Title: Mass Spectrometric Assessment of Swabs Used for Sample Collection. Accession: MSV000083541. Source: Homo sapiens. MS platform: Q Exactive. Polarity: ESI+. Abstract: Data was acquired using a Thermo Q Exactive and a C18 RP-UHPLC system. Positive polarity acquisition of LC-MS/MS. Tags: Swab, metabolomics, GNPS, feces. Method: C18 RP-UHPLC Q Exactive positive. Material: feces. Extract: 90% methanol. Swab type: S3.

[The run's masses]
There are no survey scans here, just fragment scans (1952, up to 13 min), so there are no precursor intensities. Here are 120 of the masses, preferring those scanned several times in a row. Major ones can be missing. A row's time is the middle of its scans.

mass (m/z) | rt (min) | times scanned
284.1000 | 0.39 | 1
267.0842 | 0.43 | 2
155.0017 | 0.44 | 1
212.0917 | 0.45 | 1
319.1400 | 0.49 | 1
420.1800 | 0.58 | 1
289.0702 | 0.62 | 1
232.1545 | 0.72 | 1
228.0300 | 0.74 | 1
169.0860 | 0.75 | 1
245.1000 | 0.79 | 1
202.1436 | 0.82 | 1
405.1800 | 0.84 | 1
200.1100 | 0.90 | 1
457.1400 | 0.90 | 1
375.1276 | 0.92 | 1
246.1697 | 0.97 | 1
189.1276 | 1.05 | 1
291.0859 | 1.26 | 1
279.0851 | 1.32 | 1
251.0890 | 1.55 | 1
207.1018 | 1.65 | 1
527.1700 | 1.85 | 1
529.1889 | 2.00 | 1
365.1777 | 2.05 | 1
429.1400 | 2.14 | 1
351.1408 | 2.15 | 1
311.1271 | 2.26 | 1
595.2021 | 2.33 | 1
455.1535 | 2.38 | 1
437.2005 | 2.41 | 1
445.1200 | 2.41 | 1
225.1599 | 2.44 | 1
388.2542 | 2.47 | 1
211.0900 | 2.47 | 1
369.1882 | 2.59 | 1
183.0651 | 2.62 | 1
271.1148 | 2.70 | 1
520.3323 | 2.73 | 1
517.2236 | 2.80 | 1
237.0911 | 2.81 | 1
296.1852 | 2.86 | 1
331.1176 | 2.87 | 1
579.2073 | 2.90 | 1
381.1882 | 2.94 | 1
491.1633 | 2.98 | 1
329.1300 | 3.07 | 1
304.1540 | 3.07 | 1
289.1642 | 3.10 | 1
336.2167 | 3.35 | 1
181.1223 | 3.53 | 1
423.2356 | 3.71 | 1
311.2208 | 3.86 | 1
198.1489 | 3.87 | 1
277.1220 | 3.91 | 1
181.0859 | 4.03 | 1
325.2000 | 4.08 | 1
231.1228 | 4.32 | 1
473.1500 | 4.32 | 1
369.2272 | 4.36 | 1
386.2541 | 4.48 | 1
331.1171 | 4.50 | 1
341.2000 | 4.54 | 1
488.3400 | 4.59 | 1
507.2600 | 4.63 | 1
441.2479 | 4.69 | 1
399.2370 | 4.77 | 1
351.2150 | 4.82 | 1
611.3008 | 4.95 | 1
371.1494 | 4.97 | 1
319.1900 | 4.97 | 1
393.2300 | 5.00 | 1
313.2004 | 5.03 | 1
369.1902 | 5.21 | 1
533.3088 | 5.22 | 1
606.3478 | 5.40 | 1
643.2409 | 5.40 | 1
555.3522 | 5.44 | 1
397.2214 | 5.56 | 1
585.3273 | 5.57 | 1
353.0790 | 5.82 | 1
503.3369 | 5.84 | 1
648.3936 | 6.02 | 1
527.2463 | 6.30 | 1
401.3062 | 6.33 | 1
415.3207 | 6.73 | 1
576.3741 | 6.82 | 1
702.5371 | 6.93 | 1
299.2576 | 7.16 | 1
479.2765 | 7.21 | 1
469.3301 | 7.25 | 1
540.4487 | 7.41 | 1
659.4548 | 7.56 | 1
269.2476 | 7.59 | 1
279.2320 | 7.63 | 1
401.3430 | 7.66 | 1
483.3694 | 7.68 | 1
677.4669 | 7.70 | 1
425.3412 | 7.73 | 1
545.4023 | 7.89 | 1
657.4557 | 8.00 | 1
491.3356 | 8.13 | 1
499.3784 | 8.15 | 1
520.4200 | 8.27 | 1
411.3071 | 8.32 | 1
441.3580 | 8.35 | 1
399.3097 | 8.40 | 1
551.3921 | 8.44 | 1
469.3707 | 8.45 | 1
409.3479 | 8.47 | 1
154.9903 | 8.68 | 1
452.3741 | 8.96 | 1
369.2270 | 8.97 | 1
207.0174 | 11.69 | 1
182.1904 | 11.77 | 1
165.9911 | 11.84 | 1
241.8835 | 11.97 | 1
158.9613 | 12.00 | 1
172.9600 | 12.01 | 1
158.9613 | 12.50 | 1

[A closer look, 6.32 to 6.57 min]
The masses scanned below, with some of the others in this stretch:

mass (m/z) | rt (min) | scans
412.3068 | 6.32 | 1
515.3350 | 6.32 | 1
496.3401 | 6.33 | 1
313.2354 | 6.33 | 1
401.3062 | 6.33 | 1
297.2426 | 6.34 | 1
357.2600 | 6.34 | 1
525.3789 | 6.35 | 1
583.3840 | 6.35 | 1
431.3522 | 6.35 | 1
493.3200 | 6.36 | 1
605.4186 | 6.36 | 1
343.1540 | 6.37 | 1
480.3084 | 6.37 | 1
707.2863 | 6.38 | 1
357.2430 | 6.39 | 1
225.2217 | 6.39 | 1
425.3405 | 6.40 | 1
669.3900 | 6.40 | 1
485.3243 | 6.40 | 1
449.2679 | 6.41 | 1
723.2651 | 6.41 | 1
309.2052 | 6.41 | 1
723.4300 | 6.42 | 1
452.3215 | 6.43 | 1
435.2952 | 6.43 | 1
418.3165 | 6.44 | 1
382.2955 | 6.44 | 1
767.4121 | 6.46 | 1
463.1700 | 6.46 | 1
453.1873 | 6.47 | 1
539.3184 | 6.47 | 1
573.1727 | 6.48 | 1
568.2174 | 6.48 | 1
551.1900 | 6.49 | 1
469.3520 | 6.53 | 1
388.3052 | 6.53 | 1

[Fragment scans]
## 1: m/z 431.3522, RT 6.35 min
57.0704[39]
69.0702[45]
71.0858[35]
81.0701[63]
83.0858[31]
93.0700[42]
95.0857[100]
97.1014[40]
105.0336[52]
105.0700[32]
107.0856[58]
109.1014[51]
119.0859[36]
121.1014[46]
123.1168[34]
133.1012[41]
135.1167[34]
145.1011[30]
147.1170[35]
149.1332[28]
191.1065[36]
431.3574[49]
Composition C28H47O3+; not identified further. Confidence 0.99.
Annotated peaks: 57.0704: C4H9+; 69.0702: C5H9+; 71.0858: C5H11+; 81.0701: C6H9+; 83.0858: C6H11+; 93.0700: C7H9+; 95.0857: C7H11+; 97.1014: C7H13+; 105.0336: C7H5O+; 105.0700: C8H9+; 107.0856: C8H11+; 109.1014: C8H13+; 119.0859: C9H11+; 123.1168: C9H15+; 135.1167: C10H15+; 145.1011: C11H13+; 147.1170: C11H15+; 149.1332: C11H17+; 191.1065: C12H15O2+; 431.3574: C28H47O3+ (precursor)

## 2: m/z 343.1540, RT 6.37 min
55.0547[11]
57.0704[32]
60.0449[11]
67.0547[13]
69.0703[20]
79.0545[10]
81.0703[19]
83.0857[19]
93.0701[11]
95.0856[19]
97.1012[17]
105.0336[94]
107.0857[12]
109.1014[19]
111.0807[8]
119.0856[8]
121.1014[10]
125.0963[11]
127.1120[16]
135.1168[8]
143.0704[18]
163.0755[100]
Composition C20H23O5+; not identified further. Confidence 0.95. Class: Benzene and substituted derivatives.
Annotated peaks: 55.0547: C4H7+; 57.0704: C4H9+; 67.0547: C5H7+; 69.0703: C5H9+; 79.0545: C6H7+; 81.0703: C6H9+; 83.0857: C6H11+; 93.0701: C7H9+; 95.0856: C7H11+; 97.1012: C7H13+; 105.0336: C7H5O+; 107.0857: C8H11+; 109.1014: C8H13+; 111.0807: C7H11O+; 119.0856: C9H11+; 127.1120: C8H15O+; 135.1168: C10H15+; 143.0704: C7H11O3+; 163.0755: C10H11O2+

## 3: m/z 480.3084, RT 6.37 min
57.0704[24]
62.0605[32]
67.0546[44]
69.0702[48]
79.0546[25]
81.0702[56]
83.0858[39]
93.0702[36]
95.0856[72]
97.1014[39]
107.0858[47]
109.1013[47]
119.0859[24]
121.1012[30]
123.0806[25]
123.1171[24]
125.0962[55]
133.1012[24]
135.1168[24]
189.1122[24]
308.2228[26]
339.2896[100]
Level 3: LPE 18:1 | C23H46NO7P | [M+H]+.
Annotated peaks: 57.0704: C4H9+; 62.0605: C2H8NO+; 67.0546: C5H7+; 69.0702: C5H9+; 79.0546: C6H7+; 81.0702: C6H9+; 83.0858: C6H11+; 93.0702: C7H9+; 95.0856: C7H11+; 97.1014: C7H13+; 107.0858: C8H11+; 109.1013: C8H13+; 119.0859: C9H11+; 123.0806: C8H11O+; 123.1171: C9H15+; 135.1168: C10H15+; 189.1122: C9H17O4+; 339.2896: C21H39O3+

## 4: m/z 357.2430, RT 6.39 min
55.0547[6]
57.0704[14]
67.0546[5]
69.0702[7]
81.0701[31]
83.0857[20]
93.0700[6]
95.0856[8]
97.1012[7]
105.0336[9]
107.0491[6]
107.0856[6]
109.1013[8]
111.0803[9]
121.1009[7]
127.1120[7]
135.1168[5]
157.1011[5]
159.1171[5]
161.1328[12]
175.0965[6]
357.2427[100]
Ion formula probably C23H33O3+. Confidence 0.61.
Annotated peaks: 55.0547: C4H7+; 57.0704: C4H9+; 67.0546: C5H7+; 69.0702: C5H9+; 81.0701: C6H9+; 83.0857: C6H11+; 93.0700: C7H9+; 95.0856: C7H11+; 97.1012: C7H13+; 105.0336: C7H5O+; 107.0491: C7H7O+; 107.0856: C8H11+; 109.1013: C8H13+; 111.0803: C7H11O+; 127.1120: C8H15O+; 135.1168: C10H15+; 157.1011: C12H13+; 159.1171: C12H15+; 161.1328: C12H17+; 357.2427: C23H33O3+ (precursor)

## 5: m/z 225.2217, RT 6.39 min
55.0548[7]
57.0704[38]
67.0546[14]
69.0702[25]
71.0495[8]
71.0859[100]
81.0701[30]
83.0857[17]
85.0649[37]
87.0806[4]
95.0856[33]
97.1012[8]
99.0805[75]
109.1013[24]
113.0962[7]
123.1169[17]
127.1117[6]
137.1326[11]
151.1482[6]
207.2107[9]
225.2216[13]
Composition C15H29O+; not identified further. Confidence 1.00.
Annotated peaks: 55.0548: C4H7+; 57.0704: C4H9+; 67.0546: C5H7+; 69.0702: C5H9+; 71.0495: C4H7O+; 71.0859: C5H11+; 81.0701: C6H9+; 83.0857: C6H11+; 85.0649: C5H9O+; 87.0806: C5H11O+; 95.0856: C7H11+; 97.1012: C7H13+; 99.0805: C6H11O+; 109.1013: C8H13+; 113.0962: C7H13O+; 123.1169: C9H15+; 127.1117: C8H15O+ loss of C7H14; 137.1326: C10H17+ loss of C5H12O; 151.1482: C11H19+ loss of C4H10O; 207.2107: C15H27+ loss of H2O; 225.2216: C15H29O+ (precursor)

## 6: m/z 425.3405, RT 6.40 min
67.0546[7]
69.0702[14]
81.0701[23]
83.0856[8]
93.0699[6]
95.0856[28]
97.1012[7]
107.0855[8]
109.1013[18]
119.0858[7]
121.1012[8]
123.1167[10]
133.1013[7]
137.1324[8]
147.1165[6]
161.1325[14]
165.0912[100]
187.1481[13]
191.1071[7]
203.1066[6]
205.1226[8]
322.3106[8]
Composition C29H45O2+; not identified further. Confidence 1.00.
Annotated peaks: 67.0546: C5H7+; 69.0702: C5H9+; 81.0701: C6H9+; 83.0856: C6H11+; 93.0699: C7H9+; 95.0856: C7H11+; 97.1012: C7H13+; 107.0855: C8H11+; 109.1013: C8H13+; 119.0858: C9H11+; 123.1167: C9H15+; 137.1324: C10H17+; 147.1165: C11H15+; 161.1325: C12H17+; 165.0912: C10H13O2+; 187.1481: C14H19+; 191.1071: C12H15O2+; 203.1066: C13H15O2+; 205.1226: C13H17O2+

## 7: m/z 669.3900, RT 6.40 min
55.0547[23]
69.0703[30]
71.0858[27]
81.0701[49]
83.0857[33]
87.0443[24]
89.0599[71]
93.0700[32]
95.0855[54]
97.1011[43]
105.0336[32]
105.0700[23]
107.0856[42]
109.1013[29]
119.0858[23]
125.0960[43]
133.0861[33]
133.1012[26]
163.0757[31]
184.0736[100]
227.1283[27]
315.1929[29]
Fragments with one fitting formula: 119.0858 C9H11+, 109.1013 C8H13+, 107.0856 C8H11+, 105.0700 C8H9+, 97.1011 C7H13+, 95.0855 C7H11+, 93.0700 C7H9+, 89.0599 C4H9O2+, 87.0443 C4H7O2+, 83.0857 C6H11+, 81.0701 C6H9+, 71.0858 C5H11+, 69.0703 C5H9+, 55.0547 C4H7+.

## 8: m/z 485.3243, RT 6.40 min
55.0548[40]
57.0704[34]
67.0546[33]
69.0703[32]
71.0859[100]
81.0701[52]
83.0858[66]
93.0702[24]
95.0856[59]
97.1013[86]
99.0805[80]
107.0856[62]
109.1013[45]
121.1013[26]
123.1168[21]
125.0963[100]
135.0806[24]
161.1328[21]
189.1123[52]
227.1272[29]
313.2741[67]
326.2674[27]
Composition C30H45O5+; not identified further. Confidence 1.00.
Annotated peaks: 55.0548: C4H7+; 57.0704: C4H9+; 67.0546: C5H7+; 69.0703: C5H9+; 71.0859: C5H11+; 81.0701: C6H9+; 83.0858: C6H11+; 93.0702: C7H9+; 95.0856: C7H11+; 97.1013: C7H13+; 99.0805: C6H11O+; 107.0856: C8H11+; 109.1013: C8H13+; 123.1168: C9H15+; 135.0806: C9H11O+; 161.1328: C12H17+; 189.1123: C9H17O4+; 227.1272: C12H19O4+; 313.2741: C19H37O3+

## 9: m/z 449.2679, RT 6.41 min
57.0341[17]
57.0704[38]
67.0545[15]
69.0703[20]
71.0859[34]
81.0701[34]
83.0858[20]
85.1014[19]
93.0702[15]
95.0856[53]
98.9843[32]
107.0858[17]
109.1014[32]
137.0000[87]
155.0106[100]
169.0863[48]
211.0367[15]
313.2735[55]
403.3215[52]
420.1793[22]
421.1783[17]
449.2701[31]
Fragments with one fitting formula: 109.1014 C8H13+, 107.0858 C8H11+, 95.0856 C7H11+, 93.0702 C7H9+, 85.1014 C6H13+, 83.0858 C6H11+, 81.0701 C6H9+, 71.0859 C5H11+, 69.0703 C5H9+, 67.0545 C5H7+, 57.0704 C4H9+, 57.0341 C3H5O+.

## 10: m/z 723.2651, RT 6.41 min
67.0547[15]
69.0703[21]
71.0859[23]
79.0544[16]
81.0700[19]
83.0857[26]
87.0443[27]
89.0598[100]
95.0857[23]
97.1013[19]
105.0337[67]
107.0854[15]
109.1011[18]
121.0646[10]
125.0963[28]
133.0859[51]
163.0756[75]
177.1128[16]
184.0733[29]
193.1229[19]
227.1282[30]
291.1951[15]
Tentative formulas, best first: C38H43O14+ 0.59; C26H47N2O21+ 0.14. The first would be C38H42O14 as [M+H]+. Assuming C38H43O14+: fragment formulas: 291.1951 C18H27O3+, 227.1282 C12H19O4+, 193.1229 C12H17O2+, 177.1128 C8H17O4+, 163.0756 C10H11O2+, 121.0646 C8H9O+, 109.1011 C8H13+, 107.0854 C8H11+, 105.0337 C7H5O+, 97.1013 C7H13+, 95.0857 C7H11+, 89.0598 C4H9O2+, 87.0443 C4H7O2+, 83.0857 C6H11+, 81.0700 C6H9+, 79.0544 C6H7+, 71.0859 C5H11+, 69.0703 C5H9+, 67.0547 C5H7+.

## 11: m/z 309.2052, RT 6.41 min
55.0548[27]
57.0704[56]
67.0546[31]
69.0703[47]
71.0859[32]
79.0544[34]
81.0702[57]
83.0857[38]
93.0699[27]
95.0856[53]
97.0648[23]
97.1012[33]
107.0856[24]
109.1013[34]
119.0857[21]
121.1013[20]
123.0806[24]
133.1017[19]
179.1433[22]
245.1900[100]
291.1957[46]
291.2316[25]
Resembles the [M+H]+ spectrum of FA 18:3;O (m/z 295.2268); the precursor differs by +O -H2. So [M+H]+ of C18H28O4. Treat the relationship as a lead only.
Annotated peaks: 55.0548: C4H7+; 57.0704: C4H9+; 67.0546: C5H7+; 69.0703: C5H9+; 71.0859: C5H11+; 79.0544: C6H7+; 81.0702: C6H9+; 83.0857: C6H11+; 93.0699: C7H9+; 95.0856: C7H11+; 97.0648: C6H9O+; 97.1012: C7H13+; 107.0856: C8H11+; 109.1013: C8H13+; 119.0857: C9H11+; 123.0806: C8H11O+; 179.1433: C12H19O+; 291.1957: C18H27O3+ loss of H2O

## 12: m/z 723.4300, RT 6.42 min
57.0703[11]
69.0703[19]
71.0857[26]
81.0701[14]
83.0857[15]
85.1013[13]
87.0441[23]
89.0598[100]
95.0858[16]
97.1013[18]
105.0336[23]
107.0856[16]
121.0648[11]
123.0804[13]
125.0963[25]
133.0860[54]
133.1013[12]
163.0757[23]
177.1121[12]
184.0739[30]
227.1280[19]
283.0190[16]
Tentative formulas, best first: C39H63O12+ 0.60. The first would be C39H62O12 as [M+H]+. Assuming C39H63O12+: peaks explained: 227.1280 C12H19O4+, 177.1121 C8H17O4+, 163.0757 C10H11O2+, 123.0804 C8H11O+, 121.0648 C8H9O+, 107.0856 C8H11+, 105.0336 C7H5O+, 97.1013 C7H13+, 95.0858 C7H11+, 89.0598 C4H9O2+, 87.0441 C4H7O2+, 85.1013 C6H13+, 83.0857 C6H11+, 81.0701 C6H9+, 71.0857 C5H11+, 69.0703 C5H9+, 57.0703 C4H9+.

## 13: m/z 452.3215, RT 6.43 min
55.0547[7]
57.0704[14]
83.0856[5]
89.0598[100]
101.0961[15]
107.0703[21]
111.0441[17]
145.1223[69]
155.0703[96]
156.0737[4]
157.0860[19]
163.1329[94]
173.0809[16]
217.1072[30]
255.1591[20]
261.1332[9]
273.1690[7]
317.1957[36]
Likely Bis[2-(2-butoxyethoxy)ethyl] hexandioate, CCCCOCCOCCOC(=O)CCCCC(=O)OCCOCCOCCCC (C22H42O8, [M+NH4]+). Confidence 0.71.
Annotated peaks: 55.0547: C4H7+; 57.0704: C4H9+; 83.0856: C6H11+; 89.0598: C4H9O2+; 101.0961: C6H13O+; 107.0703: C4H11O3+; 111.0441: C6H7O2+; 145.1223: C8H17O2+; 155.0703: C8H11O3+; 157.0860: C8H13O3+; 163.1329: C8H19O3+; 173.0809: C8H13O4+; 217.1072: C10H17O5+
Candidates for C22H42O8 [M+NH4]+, with the chance of each: Bis[2-(2-butoxyethoxy)ethyl] hexandioate, CCCCOCCOCCOC(=O)CCCCC(=O)OCCOCCOCCCC 71%; bis[2-(2-butoxyethoxy)ethyl] 2-propylpropanedioate, CCCCOCCOCCOC(=O)C(CCC)C(=O)OCCOCCOCCCC 3%; other 26%

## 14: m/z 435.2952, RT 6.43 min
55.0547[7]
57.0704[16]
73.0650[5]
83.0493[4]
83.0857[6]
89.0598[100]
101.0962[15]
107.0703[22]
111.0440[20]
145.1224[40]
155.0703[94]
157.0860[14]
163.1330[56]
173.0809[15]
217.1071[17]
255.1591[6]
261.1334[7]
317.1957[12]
Elutes with scan 13, and the two masses fit one molecule, C22H42O8, as [M+NH4]+ there and [M+H]+ here. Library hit: Bis[2-(2-butoxyethoxy)ethyl] hexandioate; C22H42O8; [M+H]+; CCCCOCCOCCOC(=O)CCCCC(=O)OCCOCCOCCCC. Regioisomers cannot be ruled out by MS2.
Annotated peaks: 55.0547: C4H7+; 57.0704: C4H9+; 73.0650: C4H9O+; 83.0493: C5H7O+; 83.0857: C6H11+; 89.0598: C4H9O2+; 101.0962: C6H13O+; 107.0703: C4H11O3+; 111.0440: C6H7O2+; 145.1224: C8H17O2+; 155.0703: C8H11O3+; 157.0860: C8H13O3+; 163.1330: C8H19O3+; 173.0809: C8H13O4+; 217.1071: C10H17O5+; 261.1334: C12H21O6+; 317.1957: C16H29O6+

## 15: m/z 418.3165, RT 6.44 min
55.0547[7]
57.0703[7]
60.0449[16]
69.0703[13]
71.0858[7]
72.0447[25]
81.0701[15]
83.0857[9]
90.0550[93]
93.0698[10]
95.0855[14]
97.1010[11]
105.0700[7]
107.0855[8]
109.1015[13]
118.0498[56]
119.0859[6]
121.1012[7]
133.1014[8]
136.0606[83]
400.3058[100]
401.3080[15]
C22H44NO6+; most likely C22H43NO6 as [M+H]+. No structure assigned. Confidence 0.97.
Annotated peaks: 55.0547: C4H7+; 57.0703: C4H9+; 60.0449: C2H6NO+; 69.0703: C5H9+; 71.0858: C5H11+; 72.0447: C3H6NO+; 81.0701: C6H9+; 83.0857: C6H11+; 90.0550: C3H8NO2+; 93.0698: C7H9+; 95.0855: C7H11+; 97.1010: C7H13+; 105.0700: C8H9+; 107.0855: C8H11+; 109.1015: C8H13+; 118.0498: C4H8NO3+; 119.0859: C9H11+; 136.0606: C4H10NO4+; 400.3058: C22H42NO5+ loss of H2O

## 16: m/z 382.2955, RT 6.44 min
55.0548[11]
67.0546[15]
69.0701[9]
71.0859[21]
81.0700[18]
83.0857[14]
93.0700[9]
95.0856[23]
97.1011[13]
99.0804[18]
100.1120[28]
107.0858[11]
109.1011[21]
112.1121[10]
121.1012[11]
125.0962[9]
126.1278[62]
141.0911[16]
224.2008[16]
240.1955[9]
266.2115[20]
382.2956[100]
Appears at about the same time as scan 15, and the two masses fit one molecule, C22H43NO6, as [M+H]+ there and [M+H-2H2O]+ here. So this ion is probably C22H40NO4+.
Annotated peaks: 55.0548: C4H7+; 67.0546: C5H7+; 69.0701: C5H9+; 71.0859: C5H11+; 81.0700: C6H9+; 83.0857: C6H11+; 93.0700: C7H9+; 95.0856: C7H11+; 97.1011: C7H13+; 99.0804: C6H11O+; 100.1120: C6H14N+; 107.0858: C8H11+; 109.1011: C8H13+; 112.1121: C7H14N+; 126.1278: C8H16N+; 141.0911: C8H13O2+; 224.2008: C14H26NO+; 240.1955: C14H26NO2+; 266.2115: C16H28NO2+; 382.2956: C22H40NO4+ (precursor)

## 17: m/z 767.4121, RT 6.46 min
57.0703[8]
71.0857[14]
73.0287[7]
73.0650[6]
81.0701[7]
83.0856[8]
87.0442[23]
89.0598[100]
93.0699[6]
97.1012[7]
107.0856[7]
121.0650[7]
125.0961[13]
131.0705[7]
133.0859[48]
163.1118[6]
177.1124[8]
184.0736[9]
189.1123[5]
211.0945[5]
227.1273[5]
Fragments with one fitting formula: 163.1118 C11H15O+, 131.0705 C6H11O3+, 121.0650 C8H9O+, 107.0856 C8H11+, 97.1012 C7H13+, 93.0699 C7H9+, 89.0598 C4H9O2+, 87.0442 C4H7O2+, 83.0856 C6H11+, 81.0701 C6H9+, 73.0650 C4H9O+, 73.0287 C3H5O2+, 71.0857 C5H11+, 57.0703 C4H9+.

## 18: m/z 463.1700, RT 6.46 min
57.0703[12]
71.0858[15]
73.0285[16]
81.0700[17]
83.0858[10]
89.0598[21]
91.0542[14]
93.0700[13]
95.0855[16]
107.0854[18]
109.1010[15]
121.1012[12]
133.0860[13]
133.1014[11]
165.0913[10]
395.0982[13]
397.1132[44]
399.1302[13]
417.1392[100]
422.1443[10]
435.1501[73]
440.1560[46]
Fragments with one fitting formula: 109.1010 C8H13+, 107.0854 C8H11+, 95.0855 C7H11+, 93.0700 C7H9+, 91.0542 C7H7+, 89.0598 C4H9O2+, 83.0858 C6H11+, 81.0700 C6H9+, 73.0285 C3H5O2+, 71.0858 C5H11+, 57.0703 C4H9+.

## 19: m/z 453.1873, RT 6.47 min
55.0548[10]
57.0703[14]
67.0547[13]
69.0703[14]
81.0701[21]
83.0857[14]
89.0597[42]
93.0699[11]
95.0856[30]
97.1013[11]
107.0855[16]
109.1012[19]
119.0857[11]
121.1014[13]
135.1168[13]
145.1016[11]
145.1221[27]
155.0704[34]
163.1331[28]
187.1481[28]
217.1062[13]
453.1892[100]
Fragments with one fitting formula: 163.1331 C8H19O3+, 155.0704 C8H11O3+, 145.1016 C11H13+, 135.1168 C10H15+, 119.0857 C9H11+, 109.1012 C8H13+, 107.0855 C8H11+, 97.1013 C7H13+, 95.0856 C7H11+, 93.0699 C7H9+, 89.0597 C4H9O2+, 83.0857 C6H11+, 81.0701 C6H9+, 69.0703 C5H9+, 67.0547 C5H7+, 57.0703 C4H9+, 55.0548 C4H7+. Tentative formulas, best first: C21H29N2O9+ 0.23.

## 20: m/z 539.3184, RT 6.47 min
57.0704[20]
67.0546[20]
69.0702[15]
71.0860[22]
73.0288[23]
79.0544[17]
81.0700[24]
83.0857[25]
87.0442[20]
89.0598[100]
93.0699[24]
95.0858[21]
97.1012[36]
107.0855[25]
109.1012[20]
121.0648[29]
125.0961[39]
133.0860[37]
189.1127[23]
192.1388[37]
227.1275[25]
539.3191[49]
Fragments with one fitting formula: 121.0648 C8H9O+, 109.1012 C8H13+, 107.0855 C8H11+, 97.1012 C7H13+, 95.0858 C7H11+, 93.0699 C7H9+, 89.0598 C4H9O2+, 87.0442 C4H7O2+, 83.0857 C6H11+, 81.0700 C6H9+, 79.0544 C6H7+, 73.0288 C3H5O2+, 71.0860 C5H11+, 69.0702 C5H9+, 67.0546 C5H7+, 57.0704 C4H9+.

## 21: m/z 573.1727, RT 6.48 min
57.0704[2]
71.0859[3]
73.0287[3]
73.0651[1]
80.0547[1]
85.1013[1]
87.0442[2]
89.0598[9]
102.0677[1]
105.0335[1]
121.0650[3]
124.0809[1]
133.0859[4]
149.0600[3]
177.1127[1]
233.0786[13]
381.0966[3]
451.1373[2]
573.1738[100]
C30H30NaO10+; most likely C30H30O10 as [M+Na]+. No structure assigned. Confidence 0.80.
Annotated peaks: 57.0704: C4H9+; 71.0859: C5H11+; 73.0287: C3H5O2+; 73.0651: C4H9O+; 85.1013: C6H13+; 87.0442: C4H7O2+; 89.0598: C4H9O2+; 105.0335: C7H5O+; 121.0650: C8H9O+; 149.0600: C9H9O2+; 177.1127: C8H17O4+; 233.0786: C11H14NaO4+; 381.0966: C21H17O7+; 573.1738: C30H30NaO10+ (precursor)
Candidates for C30H30O10 [M+Na]+, with the chance of each: O=C(OCCOCCOC(=O)c1ccccc1C(=O)OCCOCCOC(=O)c1ccccc1)c1ccccc1 (in silico) 19%; other 81%

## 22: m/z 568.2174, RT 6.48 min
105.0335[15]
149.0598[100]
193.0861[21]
Elutes with scan 21, and the two masses fit one molecule, C30H30O10, as [M+Na]+ there and [M+NH4]+ here. So this ion is probably C30H34NO10+.
Annotated peaks: 105.0335: C7H5O+; 149.0598: C9H9O2+; 193.0861: C11H13O3+
Candidates for C30H30O10 [M+NH4]+, with the chance of each: O=C(OCCOCCOC(=O)c1ccccc1C(=O)OCCOCCOC(=O)c1ccccc1)c1ccccc1 (in silico) 19%; other 81%

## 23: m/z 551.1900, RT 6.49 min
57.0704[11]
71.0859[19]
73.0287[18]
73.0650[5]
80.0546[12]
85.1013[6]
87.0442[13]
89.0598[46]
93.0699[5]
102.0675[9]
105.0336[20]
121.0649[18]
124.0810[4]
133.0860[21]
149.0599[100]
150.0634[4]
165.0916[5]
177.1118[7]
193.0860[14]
Elutes with scan 21, and the two masses fit one molecule, C30H30O10, as [M+Na]+ there and [M+H]+ here. The ion is then C30H31O10+.
Annotated peaks: 57.0704: C4H9+; 71.0859: C5H11+; 73.0287: C3H5O2+; 73.0650: C4H9O+; 85.1013: C6H13+; 87.0442: C4H7O2+; 89.0598: C4H9O2+; 93.0699: C7H9+; 105.0336: C7H5O+; 121.0649: C8H9O+; 149.0599: C9H9O2+; 165.0916: C10H13O2+; 177.1118: C8H17O4+; 193.0860: C11H13O3+

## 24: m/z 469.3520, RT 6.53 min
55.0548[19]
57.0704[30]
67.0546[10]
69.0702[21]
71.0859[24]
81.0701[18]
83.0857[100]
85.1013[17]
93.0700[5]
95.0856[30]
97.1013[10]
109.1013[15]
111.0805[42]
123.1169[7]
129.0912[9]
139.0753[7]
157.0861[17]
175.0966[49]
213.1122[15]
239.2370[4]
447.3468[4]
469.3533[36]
Ion formula probably C27H49O6+. Confidence 0.88.
Annotated peaks: 55.0548: C4H7+; 57.0704: C4H9+; 67.0546: C5H7+; 69.0702: C5H9+; 71.0859: C5H11+; 81.0701: C6H9+; 83.0857: C6H11+; 85.1013: C6H13+; 93.0700: C7H9+; 95.0856: C7H11+; 97.1013: C7H13+; 109.1013: C8H13+; 111.0805: C7H11O+; 123.1169: C9H15+; 129.0912: C7H13O2+; 139.0753: C8H11O2+; 157.0861: C8H13O3+; 175.0966: C8H15O4+; 213.1122: C11H17O4+; 239.2370: C16H31O+; 469.3533: C27H49O6+ (precursor)

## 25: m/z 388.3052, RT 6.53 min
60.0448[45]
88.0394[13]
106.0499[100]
C21H42NO5+; most likely C21H41NO5 as [M+H]+. No structure assigned. Confidence 0.99. Class: Carboxylic acids and derivatives.
Annotated peaks: 60.0448: C2H6NO+; 88.0394: C3H6NO2+; 106.0499: C3H8NO3+
Candidates for C21H41NO5 [M+H]+, with the chance of each: CCCCCCC(O)CCCCCCCCCCC(=O)NC(CO)C(=O)O (in silico) 15%; CCCCCCCCCCCCCCCC(O)CC(=O)NC(CO)C(=O)O (in silico) 5%; Mycestericin F, CCCCCCC(=O)CCCCCCCCCCC(O)C(N)(CO)C(=O)O 3%; other 77%

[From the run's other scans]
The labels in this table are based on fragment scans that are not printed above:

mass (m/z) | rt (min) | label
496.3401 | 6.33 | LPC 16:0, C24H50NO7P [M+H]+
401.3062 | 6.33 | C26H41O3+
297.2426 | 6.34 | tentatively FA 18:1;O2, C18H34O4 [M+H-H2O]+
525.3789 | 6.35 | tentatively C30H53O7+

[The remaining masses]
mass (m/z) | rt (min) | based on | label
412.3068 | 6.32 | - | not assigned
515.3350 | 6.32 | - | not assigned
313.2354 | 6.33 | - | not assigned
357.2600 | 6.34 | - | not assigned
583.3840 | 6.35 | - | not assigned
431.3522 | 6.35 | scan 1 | C28H47O3+
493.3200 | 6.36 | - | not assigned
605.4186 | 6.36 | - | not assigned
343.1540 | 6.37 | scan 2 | C20H23O5+
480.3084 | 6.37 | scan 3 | LPE 18:1, C23H46NO7P [M+H]+
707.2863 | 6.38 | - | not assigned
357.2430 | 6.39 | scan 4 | tentatively C23H33O3+
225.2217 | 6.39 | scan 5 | C15H29O+
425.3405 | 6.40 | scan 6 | C29H45O2+
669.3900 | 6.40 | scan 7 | not assigned
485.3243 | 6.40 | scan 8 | C30H45O5+
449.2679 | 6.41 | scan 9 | not assigned
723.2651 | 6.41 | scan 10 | not assigned
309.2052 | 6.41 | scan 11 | probably C18H28O4 [M+H]+
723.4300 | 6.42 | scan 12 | not assigned
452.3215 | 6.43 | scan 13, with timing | probably [M+NH4]+ of the molecule that gives 435.2952 (putatively Bis[2-(2-butoxyethoxy)ethyl] hexandioate), usually a lab contaminant
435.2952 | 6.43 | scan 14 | putatively Bis[2-(2-butoxyethoxy)ethyl] hexandioate, C22H42O8 [M+H]+, usually a lab contaminant
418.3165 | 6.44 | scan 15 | probably C22H43NO6 [M+H]+
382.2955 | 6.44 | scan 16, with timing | probably [M+H-2H2O]+ of the molecule that gives 418.3165 (C22H43NO6)
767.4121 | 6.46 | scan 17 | not assigned
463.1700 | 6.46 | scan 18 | not assigned
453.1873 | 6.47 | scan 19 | not assigned
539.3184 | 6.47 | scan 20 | not assigned
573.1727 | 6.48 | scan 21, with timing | probably [M+Na]+ of the molecule that gives 568.2174 (C30H30O10)
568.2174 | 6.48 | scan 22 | probably C30H30O10 [M+NH4]+
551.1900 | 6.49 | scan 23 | probably C30H31O10+
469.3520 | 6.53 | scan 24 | tentatively C27H49O6+
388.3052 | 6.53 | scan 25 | probably C21H41NO5 [M+H]+

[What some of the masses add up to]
- At 6.43 min, 2 masses probably come from one molecule, putatively Bis[2-(2-butoxyethoxy)ethyl] hexandioate (C22H42O8), usually a lab contaminant: 435.2952 [M+H]+ and 452.3215 [M+NH4]+.
- At 6.44 min, 2 masses probably come from one molecule, C22H43NO6: 418.3165 [M+H]+ and 382.2955 [M+H-2H2O]+.
- At 6.48 min, 2 masses probably come from one molecule, C30H30O10: 568.2174 [M+NH4]+ and 573.1727 [M+Na]+.